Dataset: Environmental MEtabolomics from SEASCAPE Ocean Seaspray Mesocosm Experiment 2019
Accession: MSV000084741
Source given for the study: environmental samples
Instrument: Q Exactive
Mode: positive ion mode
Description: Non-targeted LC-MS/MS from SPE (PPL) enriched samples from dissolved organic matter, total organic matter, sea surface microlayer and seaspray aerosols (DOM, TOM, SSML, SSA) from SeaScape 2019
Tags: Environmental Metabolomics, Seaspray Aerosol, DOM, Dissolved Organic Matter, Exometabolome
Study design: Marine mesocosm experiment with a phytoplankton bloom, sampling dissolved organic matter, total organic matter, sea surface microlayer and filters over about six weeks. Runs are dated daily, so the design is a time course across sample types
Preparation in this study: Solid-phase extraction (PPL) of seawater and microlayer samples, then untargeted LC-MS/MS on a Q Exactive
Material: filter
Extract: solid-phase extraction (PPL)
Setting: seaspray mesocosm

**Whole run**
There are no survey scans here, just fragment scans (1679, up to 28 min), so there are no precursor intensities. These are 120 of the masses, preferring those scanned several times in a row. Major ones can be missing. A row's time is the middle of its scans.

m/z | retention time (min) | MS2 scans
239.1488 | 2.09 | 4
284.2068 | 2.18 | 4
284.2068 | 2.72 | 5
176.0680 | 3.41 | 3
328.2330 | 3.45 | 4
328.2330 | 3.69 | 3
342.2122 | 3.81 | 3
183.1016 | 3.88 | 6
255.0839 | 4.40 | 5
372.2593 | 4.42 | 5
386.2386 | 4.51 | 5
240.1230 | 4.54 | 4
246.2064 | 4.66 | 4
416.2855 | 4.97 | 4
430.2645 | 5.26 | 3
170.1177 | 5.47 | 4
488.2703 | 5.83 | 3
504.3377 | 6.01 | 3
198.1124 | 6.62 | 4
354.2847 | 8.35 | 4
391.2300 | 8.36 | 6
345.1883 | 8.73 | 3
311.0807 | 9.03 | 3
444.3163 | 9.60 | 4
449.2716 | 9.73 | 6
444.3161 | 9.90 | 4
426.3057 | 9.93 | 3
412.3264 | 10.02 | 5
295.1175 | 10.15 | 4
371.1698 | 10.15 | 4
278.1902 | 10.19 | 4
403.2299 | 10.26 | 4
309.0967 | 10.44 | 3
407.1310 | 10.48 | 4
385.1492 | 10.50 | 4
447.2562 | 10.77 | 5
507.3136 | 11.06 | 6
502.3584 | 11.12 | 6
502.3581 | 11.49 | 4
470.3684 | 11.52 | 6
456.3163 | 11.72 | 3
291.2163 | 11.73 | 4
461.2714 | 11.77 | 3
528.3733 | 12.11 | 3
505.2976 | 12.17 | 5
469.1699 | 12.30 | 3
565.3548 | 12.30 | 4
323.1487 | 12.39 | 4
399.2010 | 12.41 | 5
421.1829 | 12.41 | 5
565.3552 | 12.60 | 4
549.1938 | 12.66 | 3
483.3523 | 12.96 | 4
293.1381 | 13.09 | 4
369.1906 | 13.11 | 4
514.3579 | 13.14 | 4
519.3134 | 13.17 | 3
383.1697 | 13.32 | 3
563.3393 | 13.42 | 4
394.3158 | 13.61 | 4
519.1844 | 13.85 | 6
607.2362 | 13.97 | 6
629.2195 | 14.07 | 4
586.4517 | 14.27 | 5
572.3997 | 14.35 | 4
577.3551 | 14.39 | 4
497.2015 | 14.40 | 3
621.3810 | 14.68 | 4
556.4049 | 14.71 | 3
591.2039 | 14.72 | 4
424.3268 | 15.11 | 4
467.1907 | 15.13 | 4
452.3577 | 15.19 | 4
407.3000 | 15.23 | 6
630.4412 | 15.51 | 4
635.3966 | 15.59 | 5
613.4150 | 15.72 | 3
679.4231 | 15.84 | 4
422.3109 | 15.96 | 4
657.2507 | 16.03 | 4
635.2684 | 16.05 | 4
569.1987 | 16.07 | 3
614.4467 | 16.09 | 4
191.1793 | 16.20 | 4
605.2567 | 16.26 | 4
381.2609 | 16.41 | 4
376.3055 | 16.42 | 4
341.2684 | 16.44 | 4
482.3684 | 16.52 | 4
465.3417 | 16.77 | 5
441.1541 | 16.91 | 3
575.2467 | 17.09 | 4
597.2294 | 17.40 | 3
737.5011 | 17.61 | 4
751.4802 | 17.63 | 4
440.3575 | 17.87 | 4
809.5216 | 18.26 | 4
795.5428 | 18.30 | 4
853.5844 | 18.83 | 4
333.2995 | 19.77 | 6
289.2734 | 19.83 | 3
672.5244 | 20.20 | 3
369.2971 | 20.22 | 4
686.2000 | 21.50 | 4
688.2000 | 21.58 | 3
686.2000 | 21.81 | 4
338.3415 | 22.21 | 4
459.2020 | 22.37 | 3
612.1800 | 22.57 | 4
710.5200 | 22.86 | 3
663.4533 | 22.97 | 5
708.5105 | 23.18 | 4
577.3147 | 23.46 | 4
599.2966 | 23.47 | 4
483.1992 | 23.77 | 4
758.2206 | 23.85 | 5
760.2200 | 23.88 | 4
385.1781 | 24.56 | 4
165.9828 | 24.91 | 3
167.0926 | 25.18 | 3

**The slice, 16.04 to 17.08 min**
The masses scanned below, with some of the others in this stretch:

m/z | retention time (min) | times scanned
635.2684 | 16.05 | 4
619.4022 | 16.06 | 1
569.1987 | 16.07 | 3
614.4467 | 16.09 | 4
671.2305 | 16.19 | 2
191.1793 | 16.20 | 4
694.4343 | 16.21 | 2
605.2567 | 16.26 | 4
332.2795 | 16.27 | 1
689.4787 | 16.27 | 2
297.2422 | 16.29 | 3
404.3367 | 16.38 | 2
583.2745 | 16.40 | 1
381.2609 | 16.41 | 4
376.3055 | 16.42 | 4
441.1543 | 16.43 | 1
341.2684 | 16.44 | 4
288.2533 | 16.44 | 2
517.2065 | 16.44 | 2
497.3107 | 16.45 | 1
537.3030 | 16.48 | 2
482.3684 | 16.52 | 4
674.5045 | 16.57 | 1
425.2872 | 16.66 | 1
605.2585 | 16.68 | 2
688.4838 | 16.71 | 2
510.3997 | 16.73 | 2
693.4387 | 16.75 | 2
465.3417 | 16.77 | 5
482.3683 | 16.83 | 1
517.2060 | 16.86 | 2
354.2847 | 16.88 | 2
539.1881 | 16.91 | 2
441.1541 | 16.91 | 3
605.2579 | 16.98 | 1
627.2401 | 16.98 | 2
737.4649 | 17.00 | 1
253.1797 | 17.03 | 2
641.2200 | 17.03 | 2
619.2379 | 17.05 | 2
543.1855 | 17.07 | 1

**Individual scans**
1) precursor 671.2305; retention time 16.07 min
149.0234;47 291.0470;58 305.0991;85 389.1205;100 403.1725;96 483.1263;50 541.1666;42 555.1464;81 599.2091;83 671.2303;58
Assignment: Ion C32H40NaO14+, likely [M+Na]+ of C32H40O14; structure open.
Peaks: 149.0234: C8H5O3+; 291.0470: C12H12NaO7+; 305.0991: C14H18NaO6+; 389.1205: C18H22NaO8+; 403.1725: C20H28NaO7+; 541.1666: C26H30NaO11+; 555.1464: C26H28NaO12+; 671.2303: precursor

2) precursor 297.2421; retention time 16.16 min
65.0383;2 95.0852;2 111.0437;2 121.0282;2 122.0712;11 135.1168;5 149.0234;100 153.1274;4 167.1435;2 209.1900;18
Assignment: Ion C18H33O3+, likely [M+H]+ of C18H32O3; structure open.

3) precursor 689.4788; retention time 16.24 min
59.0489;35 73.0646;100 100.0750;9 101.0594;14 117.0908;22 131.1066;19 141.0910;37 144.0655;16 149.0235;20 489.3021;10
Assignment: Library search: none. No formula scored well. By mass alone: 144.0655 C6H10NO3+, 141.0910 C8H13O2+, 131.1066 C7H15O2+, 117.0908 C6H13O2+, 101.0594 C5H9O2+, 73.0646 C4H9O+, 59.0489 C3H7O+.

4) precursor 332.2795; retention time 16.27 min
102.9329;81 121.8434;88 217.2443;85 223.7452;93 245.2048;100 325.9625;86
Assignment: Ion formula probably C18H38NO4+.

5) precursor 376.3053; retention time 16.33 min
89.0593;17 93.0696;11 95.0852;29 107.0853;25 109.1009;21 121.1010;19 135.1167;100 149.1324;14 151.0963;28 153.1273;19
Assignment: Ion C20H42NO5+, likely [M+NH4]+ of C20H38O5; structure open.
Peaks: 93.0696: C7H9+; 95.0852: C7H11+; 107.0853: C8H11+; 109.1009: C8H13+; 121.1010: C9H13+; 135.1167: C10H15+; 149.1324: C11H17+; 151.0963: C6H15O4+; 153.1273: C10H17O+

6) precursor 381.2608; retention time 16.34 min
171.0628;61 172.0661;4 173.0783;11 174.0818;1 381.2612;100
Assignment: Comes out with scan 5, and the two masses fit one molecule, C20H38O5, as [M+NH4]+ there and [M+Na]+ here. So this ion is probably C20H38NaO5+.
Peaks: 171.0628: C6H12NaO4+; 173.0783: C6H14NaO4+; 381.2612: precursor

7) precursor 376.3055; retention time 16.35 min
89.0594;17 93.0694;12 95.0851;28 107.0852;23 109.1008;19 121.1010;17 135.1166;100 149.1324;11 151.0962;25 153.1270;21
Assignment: Ion C20H42NO5+, likely [M+NH4]+ of C20H38O5; structure open.
Peaks: 93.0694: C7H9+; 95.0851: C7H11+; 107.0852: C8H11+; 109.1008: C8H13+; 121.1010: C9H13+; 135.1166: C10H15+; 149.1324: C11H17+; 151.0962: C6H15O4+; 153.1270: C10H17O+

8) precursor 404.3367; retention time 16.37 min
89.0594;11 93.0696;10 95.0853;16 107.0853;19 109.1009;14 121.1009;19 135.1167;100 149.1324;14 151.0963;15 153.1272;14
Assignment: Ion formula probably C22H46NO5+. This scan alone may not settle the call.
Peaks: 93.0696: C7H9+; 95.0853: C7H11+; 107.0853: C8H11+; 109.1009: C8H13+; 121.1009: C9H13+; 135.1167: C10H15+; 149.1324: C11H17+; 151.0963: C6H15O4+; 153.1272: C10H17O+

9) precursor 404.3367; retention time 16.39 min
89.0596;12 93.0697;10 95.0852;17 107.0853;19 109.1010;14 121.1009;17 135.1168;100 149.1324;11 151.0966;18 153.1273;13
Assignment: Ion formula probably C22H46NO5+. This scan alone may not settle the call.
Peaks: 93.0697: C7H9+; 95.0852: C7H11+; 107.0853: C8H11+; 109.1010: C8H13+; 121.1009: C9H13+; 135.1168: C10H15+; 149.1324: C11H17+; 151.0966: C6H15O4+; 153.1273: C10H17O+

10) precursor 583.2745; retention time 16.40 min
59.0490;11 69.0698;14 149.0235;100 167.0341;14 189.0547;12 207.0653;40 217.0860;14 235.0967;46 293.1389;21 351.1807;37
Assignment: Ion C29H43O12+, likely [M+H]+ of C29H42O12; structure open. Another ion of the same compound would help confirm this.
Peaks: 59.0490: C3H7O+; 69.0698: C5H9+; 149.0235: C8H5O3+; 167.0341: C8H7O4+; 189.0547: C11H9O3+; 207.0653: C11H11O4+; 217.0860: C13H13O3+; 235.0967: C13H15O4+; 293.1389: C16H21O5+; 351.1807: C19H27O6+

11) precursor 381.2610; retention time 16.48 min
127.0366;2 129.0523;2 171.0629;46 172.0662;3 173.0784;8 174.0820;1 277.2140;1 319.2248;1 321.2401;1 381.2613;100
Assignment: Comes out with scan 5, and together they fit one molecule, C20H38O5, as [M+NH4]+ there and [M+Na]+ here. So this ion is probably C20H38NaO5+.
Peaks: 127.0366: C4H8NaO3+; 171.0629: C6H12NaO4+; 173.0784: C6H14NaO4+; 381.2613: precursor

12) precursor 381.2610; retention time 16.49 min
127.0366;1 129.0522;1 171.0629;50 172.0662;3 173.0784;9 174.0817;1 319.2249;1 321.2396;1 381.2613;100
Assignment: Elutes with scan 5, and together they fit one molecule, C20H38O5, as [M+NH4]+ there and [M+Na]+ here. That would make the ion C20H38NaO5+.
Peaks: 171.0629: C6H12NaO4+; 173.0784: C6H14NaO4+; 381.2613: precursor

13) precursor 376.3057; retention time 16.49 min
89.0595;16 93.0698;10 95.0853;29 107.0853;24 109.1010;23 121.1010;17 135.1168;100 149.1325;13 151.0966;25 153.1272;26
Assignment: Ion C20H42NO5+, likely [M+NH4]+ of C20H38O5; structure open.
Peaks: 93.0698: C7H9+; 95.0853: C7H11+; 107.0853: C8H11+; 109.1010: C8H13+; 121.1010: C9H13+; 135.1168: C10H15+; 149.1325: C11H17+; 151.0966: C6H15O4+; 153.1272: C10H17O+

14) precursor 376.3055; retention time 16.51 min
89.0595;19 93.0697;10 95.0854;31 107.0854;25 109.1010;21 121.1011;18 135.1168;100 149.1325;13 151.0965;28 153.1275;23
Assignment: Ion C20H42NO5+, likely [M+NH4]+ of C20H38O5; structure open.
Peaks: 93.0697: C7H9+; 95.0854: C7H11+; 107.0854: C8H11+; 109.1010: C8H13+; 121.1011: C9H13+; 135.1168: C10H15+; 149.1325: C11H17+; 151.0965: C6H15O4+; 153.1275: C10H17O+

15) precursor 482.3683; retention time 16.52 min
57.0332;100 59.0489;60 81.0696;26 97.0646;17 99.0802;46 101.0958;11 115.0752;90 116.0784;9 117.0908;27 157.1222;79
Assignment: Ion C24H52NO8+, likely [M+NH4]+ of C24H48O8; structure open. Class: Organooxygen compounds.
Possible structures for C24H48O8 [M+NH4]+ (probability): 0.22 C=CCOCC(C)OCC(C)OCC(C)OCC(C)OCC(C)OCC(C)OCC(C)O (in silico); 0.78 not listed
Peaks: 57.0332: C3H5O+; 59.0489: C3H7O+; 81.0696: C6H9+; 97.0646: C6H9O+; 99.0802: C6H11O+; 101.0958: C6H13O+; 115.0752: C6H11O2+; 117.0908: C6H13O2+; 157.1222: C9H17O2+

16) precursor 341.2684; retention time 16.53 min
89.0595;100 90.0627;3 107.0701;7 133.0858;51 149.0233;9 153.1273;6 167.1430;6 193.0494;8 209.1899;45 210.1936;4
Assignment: This mass peaks at the same time as that of scan 5, and the two masses fit one molecule, C20H38O5, as [M+NH4]+ there and [M+H-H2O]+ here. The ion is then C20H37O4+.
Peaks: 107.0701: C4H11O3+; 153.1273: C10H17O+; 167.1430: C11H19O+; 209.1899: C14H25O+

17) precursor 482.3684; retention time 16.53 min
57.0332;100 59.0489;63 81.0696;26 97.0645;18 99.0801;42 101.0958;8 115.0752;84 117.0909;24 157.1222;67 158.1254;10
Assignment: Ion C24H52NO8+, likely [M+NH4]+ of C24H48O8; structure open. Class: Organooxygen compounds.
Possible structures for C24H48O8 [M+NH4]+ (probability): 0.22 C=CCOCC(C)OCC(C)OCC(C)OCC(C)OCC(C)OCC(C)OCC(C)O (in silico); 0.78 not listed
Peaks: 57.0332: C3H5O+; 59.0489: C3H7O+; 81.0696: C6H9+; 97.0645: C6H9O+; 99.0801: C6H11O+; 101.0958: C6H13O+; 115.0752: C6H11O2+; 117.0909: C6H13O2+; 157.1222: C9H17O2+

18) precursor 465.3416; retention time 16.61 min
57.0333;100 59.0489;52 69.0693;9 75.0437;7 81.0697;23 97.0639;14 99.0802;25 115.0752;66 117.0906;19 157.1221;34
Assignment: Ion C24H49O8+, likely [M+H]+ of C24H48O8; structure open. Class: Organooxygen compounds.
Possible structures (probability): 0.16 C=CCOCC(C)OCC(C)OCC(C)OCC(C)OCC(C)OCC(C)OCC(C)O as [M+H]+ (in silico); 0.10 PPG (8), CC(O)COC(C)COC(C)COC(C)COC(C)COC(C)COC(C)COC(C)CO as [M+H-H2O]+; 0.74 not listed
Peaks: 57.0333: C3H5O+; 59.0489: C3H7O+; 69.0693: C5H9+; 75.0437: C3H7O2+; 81.0697: C6H9+; 97.0639: C6H9O+; 99.0802: C6H11O+; 115.0752: C6H11O2+; 117.0906: C6H13O2+; 157.1221: C9H17O2+

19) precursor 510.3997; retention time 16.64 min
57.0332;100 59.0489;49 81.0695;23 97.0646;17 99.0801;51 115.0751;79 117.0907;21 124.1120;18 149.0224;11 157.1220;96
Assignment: Ion C26H56NO8+, likely [M+NH4]+ of C26H52O8; structure open. Class: Organooxygen compounds.
Possible structures for C26H52O8 [M+NH4]+ (probability): 0.08 C=CCOCC(C)OCC(C)OCC(C)OCC(C)OCC(C)OCC(C)OCC(C)OCC (in silico); 0.04 C=CCOC(C)COC(C)COC(C)COC(C)COC(C)COC(C)COC(C)COCC (in silico); 0.88 not listed
Peaks: 57.0332: C3H5O+; 59.0489: C3H7O+; 81.0695: C6H9+; 97.0646: C6H9O+; 99.0801: C6H11O+; 115.0751: C6H11O2+; 117.0907: C6H13O2+; 149.0224: C8H5O3+; 157.1220: C9H17O2+

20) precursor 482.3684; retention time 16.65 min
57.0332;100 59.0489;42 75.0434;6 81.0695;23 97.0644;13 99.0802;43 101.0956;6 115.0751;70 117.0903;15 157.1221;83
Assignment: Ion C24H52NO8+, likely [M+NH4]+ of C24H48O8; structure open. Class: Organooxygen compounds.
Possible structures for C24H48O8 [M+NH4]+ (probability): 0.22 C=CCOCC(C)OCC(C)OCC(C)OCC(C)OCC(C)OCC(C)OCC(C)O (in silico); 0.78 not listed
Peaks: 57.0332: C3H5O+; 59.0489: C3H7O+; 75.0434: C3H7O2+; 81.0695: C6H9+; 97.0644: C6H9O+; 99.0802: C6H11O+; 101.0956: C6H13O+; 115.0751: C6H11O2+; 117.0903: C6H13O2+; 157.1221: C9H17O2+

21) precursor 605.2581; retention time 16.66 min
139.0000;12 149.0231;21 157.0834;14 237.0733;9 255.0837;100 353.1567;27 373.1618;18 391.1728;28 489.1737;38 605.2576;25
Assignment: Ion formula probably C31H41O12+. This scan alone may not settle the call.

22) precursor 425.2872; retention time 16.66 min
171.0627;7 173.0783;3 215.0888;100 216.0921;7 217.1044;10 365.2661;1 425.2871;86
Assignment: Ion C22H42NaO6+, likely [M+Na]+ of C22H42O6; structure open.
Peaks: 171.0627: C6H12NaO4+; 215.0888: C8H16NaO5+; 217.1044: C8H18NaO5+; 425.2871: precursor

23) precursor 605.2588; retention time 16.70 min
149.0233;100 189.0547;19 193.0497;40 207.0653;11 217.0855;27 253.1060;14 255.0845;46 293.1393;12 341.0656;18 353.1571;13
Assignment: Ion C31H41O12+, likely [M+H]+ of C31H40O12; structure open. This scan alone may not settle the call.
Peaks: 149.0233: C8H5O3+; 189.0547: C11H9O3+; 193.0497: C10H9O4+; 207.0653: C11H11O4+; 217.0855: C13H13O3+; 253.1060: C13H17O5+; 341.0656: C18H13O7+

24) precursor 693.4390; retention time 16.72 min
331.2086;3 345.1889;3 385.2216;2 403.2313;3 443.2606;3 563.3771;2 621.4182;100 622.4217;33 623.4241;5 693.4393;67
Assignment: Ion formula probably C33H66NaO13+.
Possible structures for C33H66O13 [M+Na]+ (probability): 0.49 CC(O)COC(C)COC(C)COC(C)COC(C)COC(C)COC(C)COC(C)COC(C)COC(C)COCCC(=O)O; 0.51 not listed

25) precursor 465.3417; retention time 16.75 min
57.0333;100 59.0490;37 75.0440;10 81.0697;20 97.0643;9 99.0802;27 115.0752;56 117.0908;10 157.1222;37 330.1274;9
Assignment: Ion C24H49O8+, likely [M+H]+ of C24H48O8; structure open. Class: Organooxygen compounds.
Possible structures (probability): 0.16 C=CCOCC(C)OCC(C)OCC(C)OCC(C)OCC(C)OCC(C)OCC(C)O as [M+H]+ (in silico); 0.10 PPG (8), CC(O)COC(C)COC(C)COC(C)COC(C)COC(C)COC(C)COC(C)CO as [M+H-H2O]+; 0.74 not listed
Peaks: 57.0333: C3H5O+; 59.0490: C3H7O+; 75.0440: C3H7O2+; 81.0697: C6H9+; 97.0643: C6H9O+; 99.0802: C6H11O+; 115.0752: C6H11O2+; 117.0908: C6H13O2+; 157.1222: C9H17O2+

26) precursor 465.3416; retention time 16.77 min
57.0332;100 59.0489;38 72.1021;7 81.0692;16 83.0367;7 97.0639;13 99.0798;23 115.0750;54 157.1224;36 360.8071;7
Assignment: Ion C24H49O8+, likely [M+H]+ of C24H48O8; structure open. Class: Organooxygen compounds.
Possible structures (probability): 0.16 C=CCOCC(C)OCC(C)OCC(C)OCC(C)OCC(C)OCC(C)OCC(C)O as [M+H]+ (in silico); 0.10 PPG (8), CC(O)COC(C)COC(C)COC(C)COC(C)COC(C)COC(C)COC(C)CO as [M+H-H2O]+; 0.74 not listed
Peaks: 57.0332: C3H5O+; 59.0489: C3H7O+; 81.0692: C6H9+; 97.0639: C6H9O+; 99.0798: C6H11O+; 115.0750: C6H11O2+; 157.1224: C9H17O2+

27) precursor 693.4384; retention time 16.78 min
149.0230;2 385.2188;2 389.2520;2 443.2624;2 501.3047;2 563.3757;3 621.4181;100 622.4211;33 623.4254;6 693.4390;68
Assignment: Ion formula probably C33H66NaO13+.
Possible structures for C33H66O13 [M+Na]+ (probability): 0.49 CC(O)COC(C)COC(C)COC(C)COC(C)COC(C)COC(C)COC(C)COC(C)COC(C)COCCC(=O)O; 0.51 not listed

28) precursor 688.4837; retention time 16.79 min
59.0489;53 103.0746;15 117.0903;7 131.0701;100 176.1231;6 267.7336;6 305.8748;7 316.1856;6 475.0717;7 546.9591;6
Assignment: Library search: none. Formula candidates: C33H70NO13+, score 0.29. By mass alone: 131.0701 C6H11O3+, 59.0489 C3H7O+.

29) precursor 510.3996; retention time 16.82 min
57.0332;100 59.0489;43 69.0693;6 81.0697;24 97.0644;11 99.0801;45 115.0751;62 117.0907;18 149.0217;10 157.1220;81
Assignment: Ion C26H56NO8+, likely [M+NH4]+ of C26H52O8; structure open. Class: Organooxygen compounds.
Possible structures for C26H52O8 [M+NH4]+ (probability): 0.08 C=CCOCC(C)OCC(C)OCC(C)OCC(C)OCC(C)OCC(C)OCC(C)OCC (in silico); 0.04 C=CCOC(C)COC(C)COC(C)COC(C)COC(C)COC(C)COC(C)COCC (in silico); 0.88 not listed
Peaks: 57.0332: C3H5O+; 59.0489: C3H7O+; 69.0693: C5H9+; 81.0697: C6H9+; 97.0644: C6H9O+; 99.0801: C6H11O+; 115.0751: C6H11O2+; 117.0907: C6H13O2+; 157.1220: C9H17O2+

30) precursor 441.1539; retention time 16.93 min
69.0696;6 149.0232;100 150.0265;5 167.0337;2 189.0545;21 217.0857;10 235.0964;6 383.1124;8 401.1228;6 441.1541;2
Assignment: Tentatively pharacine, O=C1OCCCCOC(=O)c2ccc(cc2)C(=O)OCCCCOC(=O)c2ccc1cc2 or a related isomer (C24H24O8, [M+H]+). Class: Benzene and substituted derivatives.
Peaks: 69.0696: C5H9+; 149.0232: C8H5O3+; 189.0545: C11H9O3+; 217.0857: C13H13O3+; 235.0964: C13H15O4+; 383.1124: C21H19O7+ loss of C3H6O; 401.1228: C21H21O8+ loss of C3H4; 441.1541: precursor

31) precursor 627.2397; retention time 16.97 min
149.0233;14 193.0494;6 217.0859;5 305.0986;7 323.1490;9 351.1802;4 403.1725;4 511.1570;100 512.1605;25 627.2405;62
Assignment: Ion C31H40NaO12+, likely [M+Na]+ of C31H40O12; structure open. Class: Benzene and substituted derivatives.
Peaks: 149.0233: C8H5O3+; 193.0494: C10H9O4+; 217.0859: C13H13O3+; 305.0986: C14H18NaO6+; 323.1490: C17H23O6+; 351.1802: C19H27O6+; 511.1570: C25H28NaO10+; 627.2405: precursor

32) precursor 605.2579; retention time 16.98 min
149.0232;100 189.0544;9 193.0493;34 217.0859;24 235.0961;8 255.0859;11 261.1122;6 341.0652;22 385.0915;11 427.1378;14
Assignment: Comes out with scan 31, and together they fit one molecule, C31H40O12, as [M+Na]+ there and [M+H]+ here. The ion is then C31H41O12+.
Peaks: 149.0232: C8H5O3+; 189.0544: C11H9O3+; 193.0493: C10H9O4+; 217.0859: C13H13O3+; 235.0961: C13H15O4+; 255.0859: C12H15O6+; 261.1122: C15H17O4+; 341.0652: C18H13O7+; 385.0915: C20H17O8+; 427.1378: C23H23O8+

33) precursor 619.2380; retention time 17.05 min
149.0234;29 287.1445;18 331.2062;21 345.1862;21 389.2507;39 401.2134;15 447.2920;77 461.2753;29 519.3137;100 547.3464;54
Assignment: Ion formula probably C31H39O13+. This scan alone may not settle the call.

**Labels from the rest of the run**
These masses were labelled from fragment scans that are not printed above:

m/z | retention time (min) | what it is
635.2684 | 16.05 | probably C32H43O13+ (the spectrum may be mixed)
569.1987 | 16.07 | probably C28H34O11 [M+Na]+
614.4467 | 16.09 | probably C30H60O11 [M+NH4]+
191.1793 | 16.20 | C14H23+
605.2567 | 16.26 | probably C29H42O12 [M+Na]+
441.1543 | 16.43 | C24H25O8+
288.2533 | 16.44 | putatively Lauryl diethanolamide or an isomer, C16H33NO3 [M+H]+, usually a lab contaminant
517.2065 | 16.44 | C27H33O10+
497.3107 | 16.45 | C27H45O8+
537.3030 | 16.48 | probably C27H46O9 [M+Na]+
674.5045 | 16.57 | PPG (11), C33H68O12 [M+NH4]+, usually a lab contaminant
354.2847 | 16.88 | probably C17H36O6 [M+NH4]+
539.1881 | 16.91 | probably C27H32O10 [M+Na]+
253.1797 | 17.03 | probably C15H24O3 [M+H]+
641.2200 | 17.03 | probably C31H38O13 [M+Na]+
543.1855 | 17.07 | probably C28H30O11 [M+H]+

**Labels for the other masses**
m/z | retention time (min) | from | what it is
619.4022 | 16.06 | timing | probably [M+Na]+ of the molecule that gives 614.4467 (C30H60O11)
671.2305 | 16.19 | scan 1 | probably C32H40O14 [M+Na]+
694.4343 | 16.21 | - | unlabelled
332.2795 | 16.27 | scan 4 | tentatively C18H38NO4+
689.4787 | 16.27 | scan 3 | unlabelled
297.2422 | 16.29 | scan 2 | probably C18H32O3 [M+H]+
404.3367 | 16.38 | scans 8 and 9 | tentatively C22H46NO5+
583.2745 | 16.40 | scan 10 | probably C29H42O12 [M+H]+
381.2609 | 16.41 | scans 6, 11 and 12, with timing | probably [M+Na]+ of the molecule that gives 376.3055 (C20H38O5)
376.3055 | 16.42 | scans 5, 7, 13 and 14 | probably C20H38O5 [M+NH4]+
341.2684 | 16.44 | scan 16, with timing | probably [M+H-H2O]+ of the molecule that gives 376.3055 (C20H38O5)
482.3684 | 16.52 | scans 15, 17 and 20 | probably C24H48O8 [M+NH4]+
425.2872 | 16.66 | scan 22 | probably C22H42O6 [M+Na]+
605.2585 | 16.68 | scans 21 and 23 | probably C31H40O12 [M+H]+
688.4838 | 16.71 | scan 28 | unlabelled
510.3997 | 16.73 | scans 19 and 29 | probably C26H52O8 [M+NH4]+
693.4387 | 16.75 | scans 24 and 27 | tentatively C33H66NaO13+
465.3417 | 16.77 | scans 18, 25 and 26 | probably C24H48O8 [M+H]+
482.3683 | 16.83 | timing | probably [M+NH4]+ of the molecule that gives 465.3417 (C24H48O8)
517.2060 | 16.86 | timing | probably [M+H]+ of the molecule that gives 539.1881 (C27H32O10)
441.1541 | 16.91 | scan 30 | tentatively pharacine or an isomer, C24H24O8 [M+H]+, usually a lab contaminant
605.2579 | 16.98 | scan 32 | probably C31H40O12 [M+H]+
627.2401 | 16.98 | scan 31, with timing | probably [M+Na]+ of the molecule that gives 605.2579 (C31H40O12)
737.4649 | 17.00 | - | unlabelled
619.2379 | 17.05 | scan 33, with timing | probably [M+H]+ of the molecule that gives 641.2200 (C31H38O13)

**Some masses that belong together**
- At 16.09 min, 2 masses probably come from one molecule, C30H60O11: 614.4467 [M+NH4]+ and 619.4022 [M+Na]+.
- At 16.42 min, 3 masses probably come from one molecule, C20H38O5: 376.3055 [M+NH4]+, 381.2609 [M+Na]+ and 341.2684 [M+H-H2O]+.
- At 16.77 min, 2 masses probably come from one molecule, C24H48O8: 465.3417 [M+H]+ and 482.3683 [M+NH4]+.
- At 16.91 min, 2 masses probably come from one molecule, C27H32O10: 539.1881 [M+Na]+ and 517.2060 [M+H]+.
- At 16.98 min, 2 masses probably come from one molecule, C31H40O12: 605.2579 [M+H]+ and 627.2401 [M+Na]+.
- At 17.03 min, 2 masses probably come from one molecule, C31H38O13: 641.2200 [M+Na]+ and 619.2379 [M+H]+.